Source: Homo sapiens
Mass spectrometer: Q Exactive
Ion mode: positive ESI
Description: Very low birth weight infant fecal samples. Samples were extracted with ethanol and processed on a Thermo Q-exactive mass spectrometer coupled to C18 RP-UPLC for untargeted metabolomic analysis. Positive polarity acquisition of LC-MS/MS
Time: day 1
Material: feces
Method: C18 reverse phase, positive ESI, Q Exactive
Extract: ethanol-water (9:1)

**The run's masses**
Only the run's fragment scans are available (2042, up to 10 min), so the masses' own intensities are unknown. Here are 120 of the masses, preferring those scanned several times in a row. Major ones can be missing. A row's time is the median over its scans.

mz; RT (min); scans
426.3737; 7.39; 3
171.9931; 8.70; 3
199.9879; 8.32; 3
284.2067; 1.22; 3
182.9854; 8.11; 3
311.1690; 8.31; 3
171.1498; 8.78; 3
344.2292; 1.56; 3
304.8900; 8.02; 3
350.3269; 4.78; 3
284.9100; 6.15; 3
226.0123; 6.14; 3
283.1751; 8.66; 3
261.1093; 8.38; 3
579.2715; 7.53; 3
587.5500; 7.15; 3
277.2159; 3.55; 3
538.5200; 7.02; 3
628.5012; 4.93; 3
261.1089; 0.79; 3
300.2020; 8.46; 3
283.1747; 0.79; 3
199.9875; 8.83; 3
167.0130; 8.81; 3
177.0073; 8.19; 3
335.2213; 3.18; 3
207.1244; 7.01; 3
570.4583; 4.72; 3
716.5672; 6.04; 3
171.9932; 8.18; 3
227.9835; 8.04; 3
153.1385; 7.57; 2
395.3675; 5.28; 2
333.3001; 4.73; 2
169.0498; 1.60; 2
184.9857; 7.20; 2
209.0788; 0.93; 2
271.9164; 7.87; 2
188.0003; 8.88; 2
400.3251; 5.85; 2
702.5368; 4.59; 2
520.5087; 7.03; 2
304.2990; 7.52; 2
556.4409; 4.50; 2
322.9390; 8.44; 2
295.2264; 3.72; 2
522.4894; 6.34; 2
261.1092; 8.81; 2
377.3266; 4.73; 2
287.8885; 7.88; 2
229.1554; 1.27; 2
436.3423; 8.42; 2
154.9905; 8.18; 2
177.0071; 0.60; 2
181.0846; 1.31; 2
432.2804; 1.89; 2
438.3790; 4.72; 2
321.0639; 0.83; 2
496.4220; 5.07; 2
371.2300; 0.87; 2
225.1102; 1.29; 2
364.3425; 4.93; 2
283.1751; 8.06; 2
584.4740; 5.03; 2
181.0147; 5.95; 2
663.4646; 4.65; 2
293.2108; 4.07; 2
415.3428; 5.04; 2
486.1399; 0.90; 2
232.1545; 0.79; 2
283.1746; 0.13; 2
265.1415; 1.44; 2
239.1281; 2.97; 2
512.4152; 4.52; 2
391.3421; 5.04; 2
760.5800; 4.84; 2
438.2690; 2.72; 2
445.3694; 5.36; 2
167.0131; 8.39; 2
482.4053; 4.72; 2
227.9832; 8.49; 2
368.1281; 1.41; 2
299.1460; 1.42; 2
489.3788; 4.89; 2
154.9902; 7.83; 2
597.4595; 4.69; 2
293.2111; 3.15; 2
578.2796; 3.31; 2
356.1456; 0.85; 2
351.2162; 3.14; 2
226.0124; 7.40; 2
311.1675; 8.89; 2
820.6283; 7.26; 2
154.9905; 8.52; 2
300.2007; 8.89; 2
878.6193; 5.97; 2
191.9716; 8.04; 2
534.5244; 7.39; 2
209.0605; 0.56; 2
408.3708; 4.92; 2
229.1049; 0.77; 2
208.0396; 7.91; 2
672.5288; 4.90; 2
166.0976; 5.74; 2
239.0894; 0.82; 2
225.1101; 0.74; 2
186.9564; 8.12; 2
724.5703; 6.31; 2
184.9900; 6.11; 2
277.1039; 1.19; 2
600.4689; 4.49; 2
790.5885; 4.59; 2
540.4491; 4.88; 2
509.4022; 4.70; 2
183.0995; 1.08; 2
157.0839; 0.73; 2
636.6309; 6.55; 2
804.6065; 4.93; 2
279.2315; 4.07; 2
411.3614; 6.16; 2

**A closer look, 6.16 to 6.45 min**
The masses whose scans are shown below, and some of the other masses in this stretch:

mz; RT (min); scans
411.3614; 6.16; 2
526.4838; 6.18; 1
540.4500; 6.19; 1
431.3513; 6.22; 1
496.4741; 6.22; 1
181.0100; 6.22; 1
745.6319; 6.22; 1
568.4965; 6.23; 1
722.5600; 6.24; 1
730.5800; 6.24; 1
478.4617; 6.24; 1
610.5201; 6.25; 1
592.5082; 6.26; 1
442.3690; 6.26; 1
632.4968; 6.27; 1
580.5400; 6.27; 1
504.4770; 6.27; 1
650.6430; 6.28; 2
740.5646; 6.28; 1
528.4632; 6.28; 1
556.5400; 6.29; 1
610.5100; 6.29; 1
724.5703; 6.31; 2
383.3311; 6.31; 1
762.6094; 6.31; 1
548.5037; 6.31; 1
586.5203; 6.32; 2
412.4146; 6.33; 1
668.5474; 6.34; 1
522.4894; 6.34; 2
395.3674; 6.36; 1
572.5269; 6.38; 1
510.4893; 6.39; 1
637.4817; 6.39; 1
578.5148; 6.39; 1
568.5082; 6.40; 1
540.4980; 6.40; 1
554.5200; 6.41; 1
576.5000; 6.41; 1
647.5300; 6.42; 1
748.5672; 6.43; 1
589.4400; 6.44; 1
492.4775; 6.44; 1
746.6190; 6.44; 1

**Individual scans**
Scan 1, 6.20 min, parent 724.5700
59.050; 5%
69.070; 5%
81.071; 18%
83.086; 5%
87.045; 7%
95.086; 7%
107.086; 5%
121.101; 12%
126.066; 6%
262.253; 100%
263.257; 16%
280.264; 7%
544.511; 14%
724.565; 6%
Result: A weak lead: HexCer 36:3;O2, C42H77NO8, [M+H]+. (p = 0.63).
Annotated peaks: m/z 724.565 C42H78NO8+ (precursor); m/z 544.511 C36H66NO2+; m/z 280.264 C18H34NO+; m/z 262.253 C18H32N+; m/z 121.101 C9H13+; m/z 107.086 C8H11+; m/z 95.086 C7H11+; m/z 87.045 C4H7O2+; m/z 83.086 C6H11+; m/z 81.071 C6H9+; m/z 69.070 C5H9+; m/z 59.050 C3H7O+

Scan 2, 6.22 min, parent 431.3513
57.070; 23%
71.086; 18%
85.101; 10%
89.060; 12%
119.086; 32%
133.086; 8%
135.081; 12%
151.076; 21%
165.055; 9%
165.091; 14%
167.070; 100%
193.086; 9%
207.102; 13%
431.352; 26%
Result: Ion formula C28H47O3+; adduct and structure open. (p = 0.99).
Annotated peaks: m/z 431.352 C28H47O3+ (precursor); m/z 207.102 C12H15O3+; m/z 193.086 C11H13O3+; m/z 167.070 C9H11O3+; m/z 165.091 C10H13O2+; m/z 165.055 C9H9O3+; m/z 151.076 C9H11O2+; m/z 135.081 C9H11O+; m/z 119.086 C9H11+; m/z 85.101 C6H13+; m/z 71.086 C5H11+; m/z 57.070 C4H9+

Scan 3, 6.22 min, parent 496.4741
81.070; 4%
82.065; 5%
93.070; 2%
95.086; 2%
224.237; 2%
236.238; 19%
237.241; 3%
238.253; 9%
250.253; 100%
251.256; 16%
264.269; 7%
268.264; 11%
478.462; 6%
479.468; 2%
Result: C31H62NO3+; most likely C31H61NO3 as [M+H]+. No structure assigned. (p = 0.99). Class: Sphingolipids.
Annotated peaks: m/z 478.462 C31H60NO2+; m/z 268.264 C17H34NO+; m/z 264.269 C18H34N+; m/z 250.253 C17H32N+; m/z 238.253 C16H32N+; m/z 236.238 C16H30N+; m/z 82.065 C5H8N+; m/z 81.070 C6H9+

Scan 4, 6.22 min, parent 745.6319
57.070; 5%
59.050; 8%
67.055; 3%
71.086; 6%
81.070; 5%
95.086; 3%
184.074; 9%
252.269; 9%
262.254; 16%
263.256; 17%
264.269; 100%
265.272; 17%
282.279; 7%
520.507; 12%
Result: C42H85N2O8+; most likely C42H81NO8 as [M+NH4]+. No structure assigned. (p = 0.96). Class: Sphingolipids.
Annotated peaks: m/z 520.507 C34H66NO2+; m/z 282.279 C18H36NO+; m/z 264.269 C18H34N+; m/z 262.254 C18H32N+; m/z 252.269 C17H34N+; m/z 81.070 C6H9+; m/z 71.086 C5H11+; m/z 59.050 C3H7O+; m/z 57.070 C4H9+

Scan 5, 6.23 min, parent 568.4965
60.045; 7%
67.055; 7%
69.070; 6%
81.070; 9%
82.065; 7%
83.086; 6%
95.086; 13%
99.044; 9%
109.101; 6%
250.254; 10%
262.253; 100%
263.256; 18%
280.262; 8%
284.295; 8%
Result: Ion formula probably C34H66NO5+. The call may need more than this one scan. (p = 0.67).
Annotated peaks: m/z 284.295 C18H38NO+; m/z 280.262 C18H34NO+; m/z 262.253 C18H32N+; m/z 250.254 C17H32N+; m/z 109.101 C8H13+; m/z 99.044 C5H7O2+; m/z 95.086 C7H11+; m/z 83.086 C6H11+; m/z 81.070 C6H9+; m/z 69.070 C5H9+; m/z 67.055 C5H7+

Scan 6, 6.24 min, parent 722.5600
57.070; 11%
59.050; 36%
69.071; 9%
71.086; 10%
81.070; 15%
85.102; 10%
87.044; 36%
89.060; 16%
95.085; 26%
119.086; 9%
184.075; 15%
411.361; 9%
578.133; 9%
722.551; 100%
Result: Formula candidates: C42H76NO8+ 0.29. Small ions: 119.086 C9H11+, 95.085 C7H11+, 89.060 C4H9O2+, 87.044 C4H7O2+, 85.102 C6H13+, 81.070 C6H9+, 71.086 C5H11+, 69.071 C5H9+, 59.050 C3H7O+, 57.070 C4H9+. Often a marker: 89.060 (polyethylene glycol unit); isomers are possible.

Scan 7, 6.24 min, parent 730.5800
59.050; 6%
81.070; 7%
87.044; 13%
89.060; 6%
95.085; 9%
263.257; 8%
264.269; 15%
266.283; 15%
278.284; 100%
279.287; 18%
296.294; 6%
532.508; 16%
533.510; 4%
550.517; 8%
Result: Formula candidates: C41H80NO9+ 0.39. Small ions: 95.085 C7H11+, 89.060 C4H9O2+, 87.044 C4H7O2+, 81.070 C6H9+, 59.050 C3H7O+.

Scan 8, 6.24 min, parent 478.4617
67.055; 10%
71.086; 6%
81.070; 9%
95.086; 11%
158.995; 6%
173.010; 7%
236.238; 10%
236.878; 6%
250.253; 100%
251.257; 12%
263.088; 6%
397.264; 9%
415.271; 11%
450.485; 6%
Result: Appears at about the same time as scan 3, and the two masses fit one molecule, C31H61NO3, as [M+H]+ there and [M+H-H2O]+ here. So this ion is probably C31H60NO2+.
Annotated peaks: m/z 250.253 C17H32N+; m/z 236.238 C16H30N+; m/z 95.086 C7H11+; m/z 81.070 C6H9+; m/z 71.086 C5H11+; m/z 67.055 C5H7+

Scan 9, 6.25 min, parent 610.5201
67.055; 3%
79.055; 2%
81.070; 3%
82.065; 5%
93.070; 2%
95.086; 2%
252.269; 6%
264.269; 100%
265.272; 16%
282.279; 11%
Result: Likely the lipid Cer 40:7;O2 (C40H67NO3, [M+H]+). (p = 0.80).
Annotated peaks: m/z 282.279 C18H36NO+; m/z 264.269 C18H34N+; m/z 252.269 C17H34N+; m/z 82.065 C5H8N+

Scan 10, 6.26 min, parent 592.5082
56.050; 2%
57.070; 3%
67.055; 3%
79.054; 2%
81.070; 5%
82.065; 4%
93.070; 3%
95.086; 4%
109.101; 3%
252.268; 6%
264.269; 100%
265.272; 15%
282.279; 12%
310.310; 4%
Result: Likely the lipid Cer 40:7;O2 (C40H67NO3, [M+H-H2O]+). (p = 0.81).
Annotated peaks: m/z 310.310 C20H40NO+; m/z 282.279 C18H36NO+; m/z 264.269 C18H34N+; m/z 252.268 C17H34N+; m/z 95.086 C7H11+; m/z 81.070 C6H9+

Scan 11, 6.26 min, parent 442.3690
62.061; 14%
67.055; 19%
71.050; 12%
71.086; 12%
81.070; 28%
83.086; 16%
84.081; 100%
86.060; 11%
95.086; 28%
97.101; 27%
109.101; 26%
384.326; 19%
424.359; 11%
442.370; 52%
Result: C29H48NO2+; most likely C29H47NO2 as [M+H]+. No structure assigned. A better scan would help confirm this. (p = 0.76).
Chance of each structure for C29H47NO2 [M+H]+: COC1CCC2(C)C(CCC3C4CCC5(CC(C)=C4CC32)OC2CC(C)CNC2C5C)C1 (0.12); CC(CC1CCCCN(C)C1=O)C1CCC2C3CC=C4CC(O)CCC4(C)C3CCC12C (0.08); CCN1CCCC(CC(C)C2CCC3C4CC=C5CC(O)CCC5(C)C4CCC23C)C1=O (0.05); CC1=C2CC3C(CCC4CC(C)CCC43C)C2CCC2(C1)OC1CC(C)CN(O)C1C2C (0.03); not listed (0.72)
Annotated peaks: m/z 442.370 C29H48NO2+ (precursor); m/z 424.359 C29H46NO+; m/z 384.326 C26H42NO+; m/z 109.101 C8H13+; m/z 97.101 C7H13+; m/z 95.086 C7H11+; m/z 86.060 C4H8NO+; m/z 84.081 C5H10N+; m/z 83.086 C6H11+; m/z 81.070 C6H9+; m/z 71.086 C5H11+; m/z 71.050 C4H7O+; m/z 67.055 C5H7+; m/z 62.061 C2H8NO+

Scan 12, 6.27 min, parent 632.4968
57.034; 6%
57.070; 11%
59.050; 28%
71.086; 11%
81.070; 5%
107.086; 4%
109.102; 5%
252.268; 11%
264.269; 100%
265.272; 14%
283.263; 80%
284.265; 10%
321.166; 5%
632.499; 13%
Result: A weak lead: Cer 40:7;O2, C40H67NO3, [M+Na]+. Another ion of the same compound would help confirm this. (p = 0.68).
Annotated peaks: m/z 632.499 C40H67NNaO3+ (precursor); m/z 283.263 C18H35O2+; m/z 264.269 C18H34N+; m/z 252.268 C17H34N+; m/z 109.102 C8H13+; m/z 107.086 C8H11+; m/z 81.070 C6H9+; m/z 71.086 C5H11+; m/z 59.050 C3H7O+; m/z 57.070 C4H9+; m/z 57.034 C3H5O+

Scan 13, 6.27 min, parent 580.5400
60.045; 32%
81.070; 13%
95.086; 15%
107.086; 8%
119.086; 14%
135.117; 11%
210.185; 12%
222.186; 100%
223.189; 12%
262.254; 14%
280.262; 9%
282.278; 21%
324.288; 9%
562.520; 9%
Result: Small ions: 135.117 C10H15+, 119.086 C9H11+, 107.086 C8H11+, 95.086 C7H11+, 81.070 C6H9+, 60.045 C2H6NO+.

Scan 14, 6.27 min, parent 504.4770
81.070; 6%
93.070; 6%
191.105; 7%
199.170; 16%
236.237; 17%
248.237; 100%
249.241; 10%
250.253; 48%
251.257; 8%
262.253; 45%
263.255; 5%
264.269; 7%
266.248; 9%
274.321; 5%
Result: C33H62NO2+; most likely C33H63NO3 as [M+H-H2O]+. No structure assigned. (p = 0.90).
Annotated peaks: m/z 266.248 C17H32NO+; m/z 264.269 C18H34N+; m/z 262.253 C18H32N+; m/z 250.253 C17H32N+; m/z 248.237 C17H30N+; m/z 236.237 C16H30N+; m/z 199.170 C12H23O2+; m/z 93.070 C7H9+; m/z 81.070 C6H9+

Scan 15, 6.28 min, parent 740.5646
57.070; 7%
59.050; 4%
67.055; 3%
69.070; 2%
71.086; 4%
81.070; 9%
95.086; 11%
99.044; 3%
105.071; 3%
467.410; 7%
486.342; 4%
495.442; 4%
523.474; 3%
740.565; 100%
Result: Small ions: 105.071 C8H9+, 95.086 C7H11+, 81.070 C6H9+, 71.086 C5H11+, 69.070 C5H9+, 67.055 C5H7+, 59.050 C3H7O+, 57.070 C4H9+.

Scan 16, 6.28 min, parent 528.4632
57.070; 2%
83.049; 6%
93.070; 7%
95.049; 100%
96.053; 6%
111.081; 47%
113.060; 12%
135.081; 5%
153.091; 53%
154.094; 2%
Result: Ion formula probably C31H62NO5+. Another ion of the same compound would help confirm this. (p = 0.53).
Annotated peaks: m/z 153.091 C9H13O2+; m/z 135.081 C9H11O+; m/z 113.060 C6H9O2+; m/z 111.081 C7H11O+; m/z 95.049 C6H7O+; m/z 93.070 C7H9+; m/z 83.049 C5H7O+

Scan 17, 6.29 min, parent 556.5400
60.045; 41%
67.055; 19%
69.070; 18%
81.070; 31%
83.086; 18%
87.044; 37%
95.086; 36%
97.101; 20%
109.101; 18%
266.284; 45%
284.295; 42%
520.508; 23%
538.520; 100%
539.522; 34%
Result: Small ions: 109.101 C8H13+, 97.101 C7H13+, 95.086 C7H11+, 87.044 C4H7O2+, 83.086 C6H11+, 81.070 C6H9+, 69.070 C5H9+, 67.055 C5H7+, 60.045 C2H6NO+.

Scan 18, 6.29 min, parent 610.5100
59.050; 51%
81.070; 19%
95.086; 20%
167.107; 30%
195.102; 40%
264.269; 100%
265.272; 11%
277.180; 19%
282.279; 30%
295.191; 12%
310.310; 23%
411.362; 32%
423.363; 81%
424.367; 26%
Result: Comes out with scan 12, and the two masses fit one molecule, C40H67NO3, as [M+Na]+ there and [M+H]+ here. Without that clue: Small ions: 95.086 C7H11+, 81.070 C6H9+, 59.050 C3H7O+.

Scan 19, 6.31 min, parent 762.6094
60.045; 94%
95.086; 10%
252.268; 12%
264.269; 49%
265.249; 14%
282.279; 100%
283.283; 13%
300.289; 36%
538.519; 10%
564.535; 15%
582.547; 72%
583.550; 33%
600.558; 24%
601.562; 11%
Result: C42H84NO10+; most likely C42H83NO10 as [M+H]+. No structure assigned. (p = 0.98). Class: Sphingolipids.
Annotated peaks: m/z 600.558 C36H74NO5+; m/z 582.547 C36H72NO4+; m/z 564.535 C36H70NO3+; m/z 538.519 C34H68NO3+; m/z 300.289 C18H38NO2+; m/z 282.279 C18H36NO+; m/z 264.269 C18H34N+; m/z 252.268 C17H34N+; m/z 95.086 C7H11+; m/z 60.045 C2H6NO+

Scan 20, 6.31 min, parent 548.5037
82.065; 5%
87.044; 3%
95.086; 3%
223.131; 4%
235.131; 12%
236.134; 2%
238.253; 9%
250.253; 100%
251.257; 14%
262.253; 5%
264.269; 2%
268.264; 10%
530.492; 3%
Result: A weak lead: Cer 35:3;O2, C35H65NO3, [M+H]+. (p = 0.53).
Annotated peaks: m/z 268.264 C17H34NO+; m/z 262.253 C18H32N+; m/z 250.253 C17H32N+; m/z 238.253 C16H32N+; m/z 82.065 C5H8N+

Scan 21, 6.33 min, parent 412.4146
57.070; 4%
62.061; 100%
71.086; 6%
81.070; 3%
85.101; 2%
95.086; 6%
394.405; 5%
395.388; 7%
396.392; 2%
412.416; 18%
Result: Lipid: NAE 24:0 (C26H53NO2, [M+H]+).
Annotated peaks: m/z 412.416 C26H54NO2+ (precursor); m/z 395.388 C26H51O2+; m/z 394.405 C26H52NO+; m/z 95.086 C7H11+; m/z 71.086 C5H11+; m/z 62.061 C2H8NO+; m/z 57.070 C4H9+

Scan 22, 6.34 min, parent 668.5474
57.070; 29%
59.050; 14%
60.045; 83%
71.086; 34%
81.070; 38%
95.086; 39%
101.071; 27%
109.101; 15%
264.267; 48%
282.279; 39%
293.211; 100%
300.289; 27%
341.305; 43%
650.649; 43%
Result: Ion formula probably C39H74NO7+. A better scan would help confirm this. (p = 0.79).
Annotated peaks: m/z 341.305 C21H41O3+; m/z 300.289 C18H38NO2+; m/z 293.211 C18H29O3+; m/z 282.279 C18H36NO+; m/z 264.267 C18H34N+; m/z 109.101 C8H13+; m/z 95.086 C7H11+; m/z 81.070 C6H9+; m/z 71.086 C5H11+; m/z 59.050 C3H7O+; m/z 57.070 C4H9+

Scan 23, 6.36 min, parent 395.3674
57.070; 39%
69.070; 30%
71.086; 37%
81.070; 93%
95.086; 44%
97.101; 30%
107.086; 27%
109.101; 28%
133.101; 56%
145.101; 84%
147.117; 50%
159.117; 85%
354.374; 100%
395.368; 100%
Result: Ion formula probably C29H47+. (p = 0.57).
Annotated peaks: m/z 395.368 C29H47+ (precursor); m/z 159.117 C12H15+; m/z 147.117 C11H15+; m/z 145.101 C11H13+; m/z 133.101 C10H13+; m/z 109.101 C8H13+; m/z 107.086 C8H11+; m/z 97.101 C7H13+; m/z 95.086 C7H11+; m/z 81.070 C6H9+; m/z 71.086 C5H11+; m/z 69.070 C5H9+; m/z 57.070 C4H9+

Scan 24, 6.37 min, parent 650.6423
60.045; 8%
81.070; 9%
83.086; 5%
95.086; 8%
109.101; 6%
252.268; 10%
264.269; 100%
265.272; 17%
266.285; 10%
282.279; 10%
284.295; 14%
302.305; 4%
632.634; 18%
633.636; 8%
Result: ceramide; Cer 18:1;O2/24:0; C42H83NO3; [M+H]+.
Annotated peaks: m/z 632.634 C42H82NO2+; m/z 284.295 C18H38NO+; m/z 282.279 C18H36NO+; m/z 266.285 C18H36N+; m/z 264.269 C18H34N+; m/z 252.268 C17H34N+; m/z 109.101 C8H13+; m/z 95.086 C7H11+; m/z 83.086 C6H11+; m/z 81.070 C6H9+; m/z 60.045 C2H6NO+

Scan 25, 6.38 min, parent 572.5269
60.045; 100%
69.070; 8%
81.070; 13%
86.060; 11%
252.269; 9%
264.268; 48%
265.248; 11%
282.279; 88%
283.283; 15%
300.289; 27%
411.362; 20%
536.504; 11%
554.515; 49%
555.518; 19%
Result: C34H70NO5+; most likely C34H69NO5 as [M+H]+. No structure assigned. (p = 0.97). Class: Sphingolipids.
Annotated peaks: m/z 554.515 C34H68NO4+; m/z 536.504 C34H66NO3+; m/z 300.289 C18H38NO2+; m/z 282.279 C18H36NO+; m/z 264.268 C18H34N+; m/z 252.269 C17H34N+; m/z 86.060 C4H8NO+; m/z 81.070 C6H9+; m/z 69.070 C5H9+; m/z 60.045 C2H6NO+

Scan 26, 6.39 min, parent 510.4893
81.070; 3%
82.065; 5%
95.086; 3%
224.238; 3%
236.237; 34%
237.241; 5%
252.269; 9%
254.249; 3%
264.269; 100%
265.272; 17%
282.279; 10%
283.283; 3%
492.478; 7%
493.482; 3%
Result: Cer 32:1;O2, C32H63NO3, [M+H]+; ceramide by its class-specific fragments. Only the total of carbons and double bonds is known.
Annotated peaks: m/z 492.478 C32H62NO2+; m/z 282.279 C18H36NO+; m/z 264.269 C18H34N+; m/z 252.269 C17H34N+; m/z 236.237 C16H30N+; m/z 82.065 C5H8N+

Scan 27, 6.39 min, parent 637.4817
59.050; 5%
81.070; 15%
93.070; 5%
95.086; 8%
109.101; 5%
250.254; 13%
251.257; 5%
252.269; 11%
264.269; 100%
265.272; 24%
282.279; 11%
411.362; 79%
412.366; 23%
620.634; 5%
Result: Small ions: 109.101 C8H13+, 95.086 C7H11+, 81.070 C6H9+, 59.050 C3H7O+.

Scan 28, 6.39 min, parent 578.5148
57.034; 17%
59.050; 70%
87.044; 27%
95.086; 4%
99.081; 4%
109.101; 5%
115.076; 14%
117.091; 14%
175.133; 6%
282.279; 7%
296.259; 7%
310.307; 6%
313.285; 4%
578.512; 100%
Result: Ion formula probably C34H69NNaO4+. Another ion of the same compound would help confirm this. (p = 0.72).
Annotated peaks: m/z 578.512 C34H69NNaO4+ (precursor); m/z 296.259 C18H34NO2+; m/z 282.279 C18H36NO+; m/z 175.133 C9H19O3+; m/z 117.091 C6H13O2+; m/z 115.076 C6H11O2+; m/z 109.101 C8H13+; m/z 99.081 C6H11O+; m/z 95.086 C7H11+; m/z 87.044 C4H7O2+; m/z 59.050 C3H7O+; m/z 57.034 C3H5O+

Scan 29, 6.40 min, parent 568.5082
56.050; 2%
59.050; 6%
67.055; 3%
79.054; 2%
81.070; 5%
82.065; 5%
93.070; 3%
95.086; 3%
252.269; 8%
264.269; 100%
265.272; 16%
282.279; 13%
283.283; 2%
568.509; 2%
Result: A weak lead: Cer 38:5;O2, C38H67NO3, [M+H-H2O]+. (p = 0.67).
Annotated peaks: m/z 568.509 C38H66NO2+ (precursor); m/z 282.279 C18H36NO+; m/z 264.269 C18H34N+; m/z 252.269 C17H34N+; m/z 82.065 C5H8N+; m/z 81.070 C6H9+; m/z 59.050 C3H7O+

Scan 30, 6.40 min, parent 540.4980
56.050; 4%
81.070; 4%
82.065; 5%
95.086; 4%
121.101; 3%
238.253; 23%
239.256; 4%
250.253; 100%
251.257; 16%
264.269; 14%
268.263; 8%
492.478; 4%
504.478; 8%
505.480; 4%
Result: Ion formula C33H66NO4+; adduct and structure open. (p = 1.00).
Annotated peaks: m/z 504.478 C33H62NO2+; m/z 268.263 C17H34NO+; m/z 264.269 C18H34N+; m/z 250.253 C17H32N+; m/z 238.253 C16H32N+; m/z 95.086 C7H11+; m/z 82.065 C5H8N+; m/z 56.050 C3H6N+

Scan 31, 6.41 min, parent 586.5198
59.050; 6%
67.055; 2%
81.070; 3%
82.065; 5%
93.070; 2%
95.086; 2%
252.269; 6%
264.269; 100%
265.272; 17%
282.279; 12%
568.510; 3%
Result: A weak lead: Cer 38:5;O2, C38H67NO3, [M+H]+. (p = 0.55).
Annotated peaks: m/z 282.279 C18H36NO+; m/z 264.269 C18H34N+; m/z 252.269 C17H34N+; m/z 82.065 C5H8N+; m/z 59.050 C3H7O+

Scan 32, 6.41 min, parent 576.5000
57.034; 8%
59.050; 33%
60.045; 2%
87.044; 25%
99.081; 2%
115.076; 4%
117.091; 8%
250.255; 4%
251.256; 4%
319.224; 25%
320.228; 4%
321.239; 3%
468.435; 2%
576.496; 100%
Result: A weak lead: Cer 34:1;O3, C34H67NO4, [M+Na]+. Another ion of the same compound would help confirm this. (p = 0.66).
Annotated peaks: m/z 576.496 C34H67NNaO4+ (precursor); m/z 321.239 C18H34NaO3+; m/z 319.224 C18H32NaO3+; m/z 250.255 C17H32N+; m/z 117.091 C6H13O2+; m/z 115.076 C6H11O2+; m/z 99.081 C6H11O+; m/z 87.044 C4H7O2+; m/z 60.045 C2H6NO+; m/z 59.050 C3H7O+; m/z 57.034 C3H5O+

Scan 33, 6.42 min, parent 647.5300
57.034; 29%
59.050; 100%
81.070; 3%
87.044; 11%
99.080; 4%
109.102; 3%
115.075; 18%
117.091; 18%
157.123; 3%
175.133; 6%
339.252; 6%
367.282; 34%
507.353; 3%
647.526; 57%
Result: Small ions: 87.044 C4H7O2+, 59.050 C3H7O+, 57.034 C3H5O+.

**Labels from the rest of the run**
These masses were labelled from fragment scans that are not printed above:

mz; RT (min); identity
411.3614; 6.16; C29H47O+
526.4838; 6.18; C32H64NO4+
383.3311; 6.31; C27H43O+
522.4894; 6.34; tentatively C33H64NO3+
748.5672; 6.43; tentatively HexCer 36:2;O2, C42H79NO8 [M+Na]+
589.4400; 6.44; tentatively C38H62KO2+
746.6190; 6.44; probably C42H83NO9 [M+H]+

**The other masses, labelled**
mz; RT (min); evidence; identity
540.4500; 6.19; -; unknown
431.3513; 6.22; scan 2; C28H47O3+
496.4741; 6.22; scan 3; probably C31H61NO3 [M+H]+
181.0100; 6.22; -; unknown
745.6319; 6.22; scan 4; probably C42H81NO8 [M+NH4]+
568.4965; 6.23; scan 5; tentatively C34H66NO5+
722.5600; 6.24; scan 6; unknown
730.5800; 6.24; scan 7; unknown
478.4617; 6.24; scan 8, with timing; probably [M+H-H2O]+ of the molecule that gives 496.4741 (C31H61NO3)
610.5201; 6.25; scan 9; likely Cer 40:7;O2, C40H67NO3 [M+H]+
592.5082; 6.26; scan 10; likely Cer 40:7;O2, C40H67NO3 [M+H-H2O]+
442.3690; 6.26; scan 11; probably C29H47NO2 [M+H]+
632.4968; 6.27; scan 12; tentatively Cer 40:7;O2, C40H67NO3 [M+Na]+
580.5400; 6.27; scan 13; unknown
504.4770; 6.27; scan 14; probably C33H63NO3 [M+H-H2O]+
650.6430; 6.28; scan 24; Cer 18:1;O2/24:0, C42H83NO3 [M+H]+
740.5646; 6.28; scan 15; unknown
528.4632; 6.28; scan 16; tentatively C31H62NO5+
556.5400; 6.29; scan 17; unknown
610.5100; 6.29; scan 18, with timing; probably [M+H]+ of the molecule that gives 632.4968 (tentatively Cer 40:7;O2)
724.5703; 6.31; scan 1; tentatively HexCer 36:3;O2, C42H77NO8 [M+H]+
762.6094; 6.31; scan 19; probably C42H83NO10 [M+H]+
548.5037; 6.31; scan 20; tentatively Cer 35:3;O2, C35H65NO3 [M+H]+
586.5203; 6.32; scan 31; tentatively Cer 38:5;O2, C38H67NO3 [M+H]+
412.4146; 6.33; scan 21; NAE 24:0, C26H53NO2 [M+H]+
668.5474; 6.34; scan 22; tentatively C39H74NO7+
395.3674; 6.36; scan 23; tentatively C29H47+
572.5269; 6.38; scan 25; probably C34H69NO5 [M+H]+
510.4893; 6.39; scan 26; Cer 32:1;O2, C32H63NO3 [M+H]+
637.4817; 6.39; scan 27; unknown
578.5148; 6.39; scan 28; tentatively C34H69NNaO4+
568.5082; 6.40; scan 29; tentatively Cer 38:5;O2, C38H67NO3 [M+H-H2O]+
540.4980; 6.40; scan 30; C33H66NO4+
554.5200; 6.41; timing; probably [M+H]+ of the molecule that gives 576.5000 (tentatively Cer 34:1;O3)
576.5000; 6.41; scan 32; tentatively Cer 34:1;O3, C34H67NO4 [M+Na]+
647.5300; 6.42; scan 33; unknown
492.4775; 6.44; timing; probably [M+H-H2O]+ of the molecule that gives 510.4893 (Cer 32:1;O2)

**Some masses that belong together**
- At 6.22 min, 2 masses probably come from one molecule, C31H61NO3: 496.4741 [M+H]+ and 478.4617 [M+H-H2O]+.
- At 6.27 min, 2 masses probably come from one molecule, tentatively Cer 40:7;O2 (C40H67NO3): 632.4968 [M+Na]+ and 610.5100 [M+H]+.
- At 6.39 min, 2 masses probably come from one molecule, Cer 32:1;O2 (C32H63NO3): 510.4893 [M+H]+ and 492.4775 [M+H-H2O]+.
- At 6.41 min, 2 masses probably come from one molecule, tentatively Cer 34:1;O3 (C34H67NO4): 576.5000 [M+Na]+ and 554.5200 [M+H]+.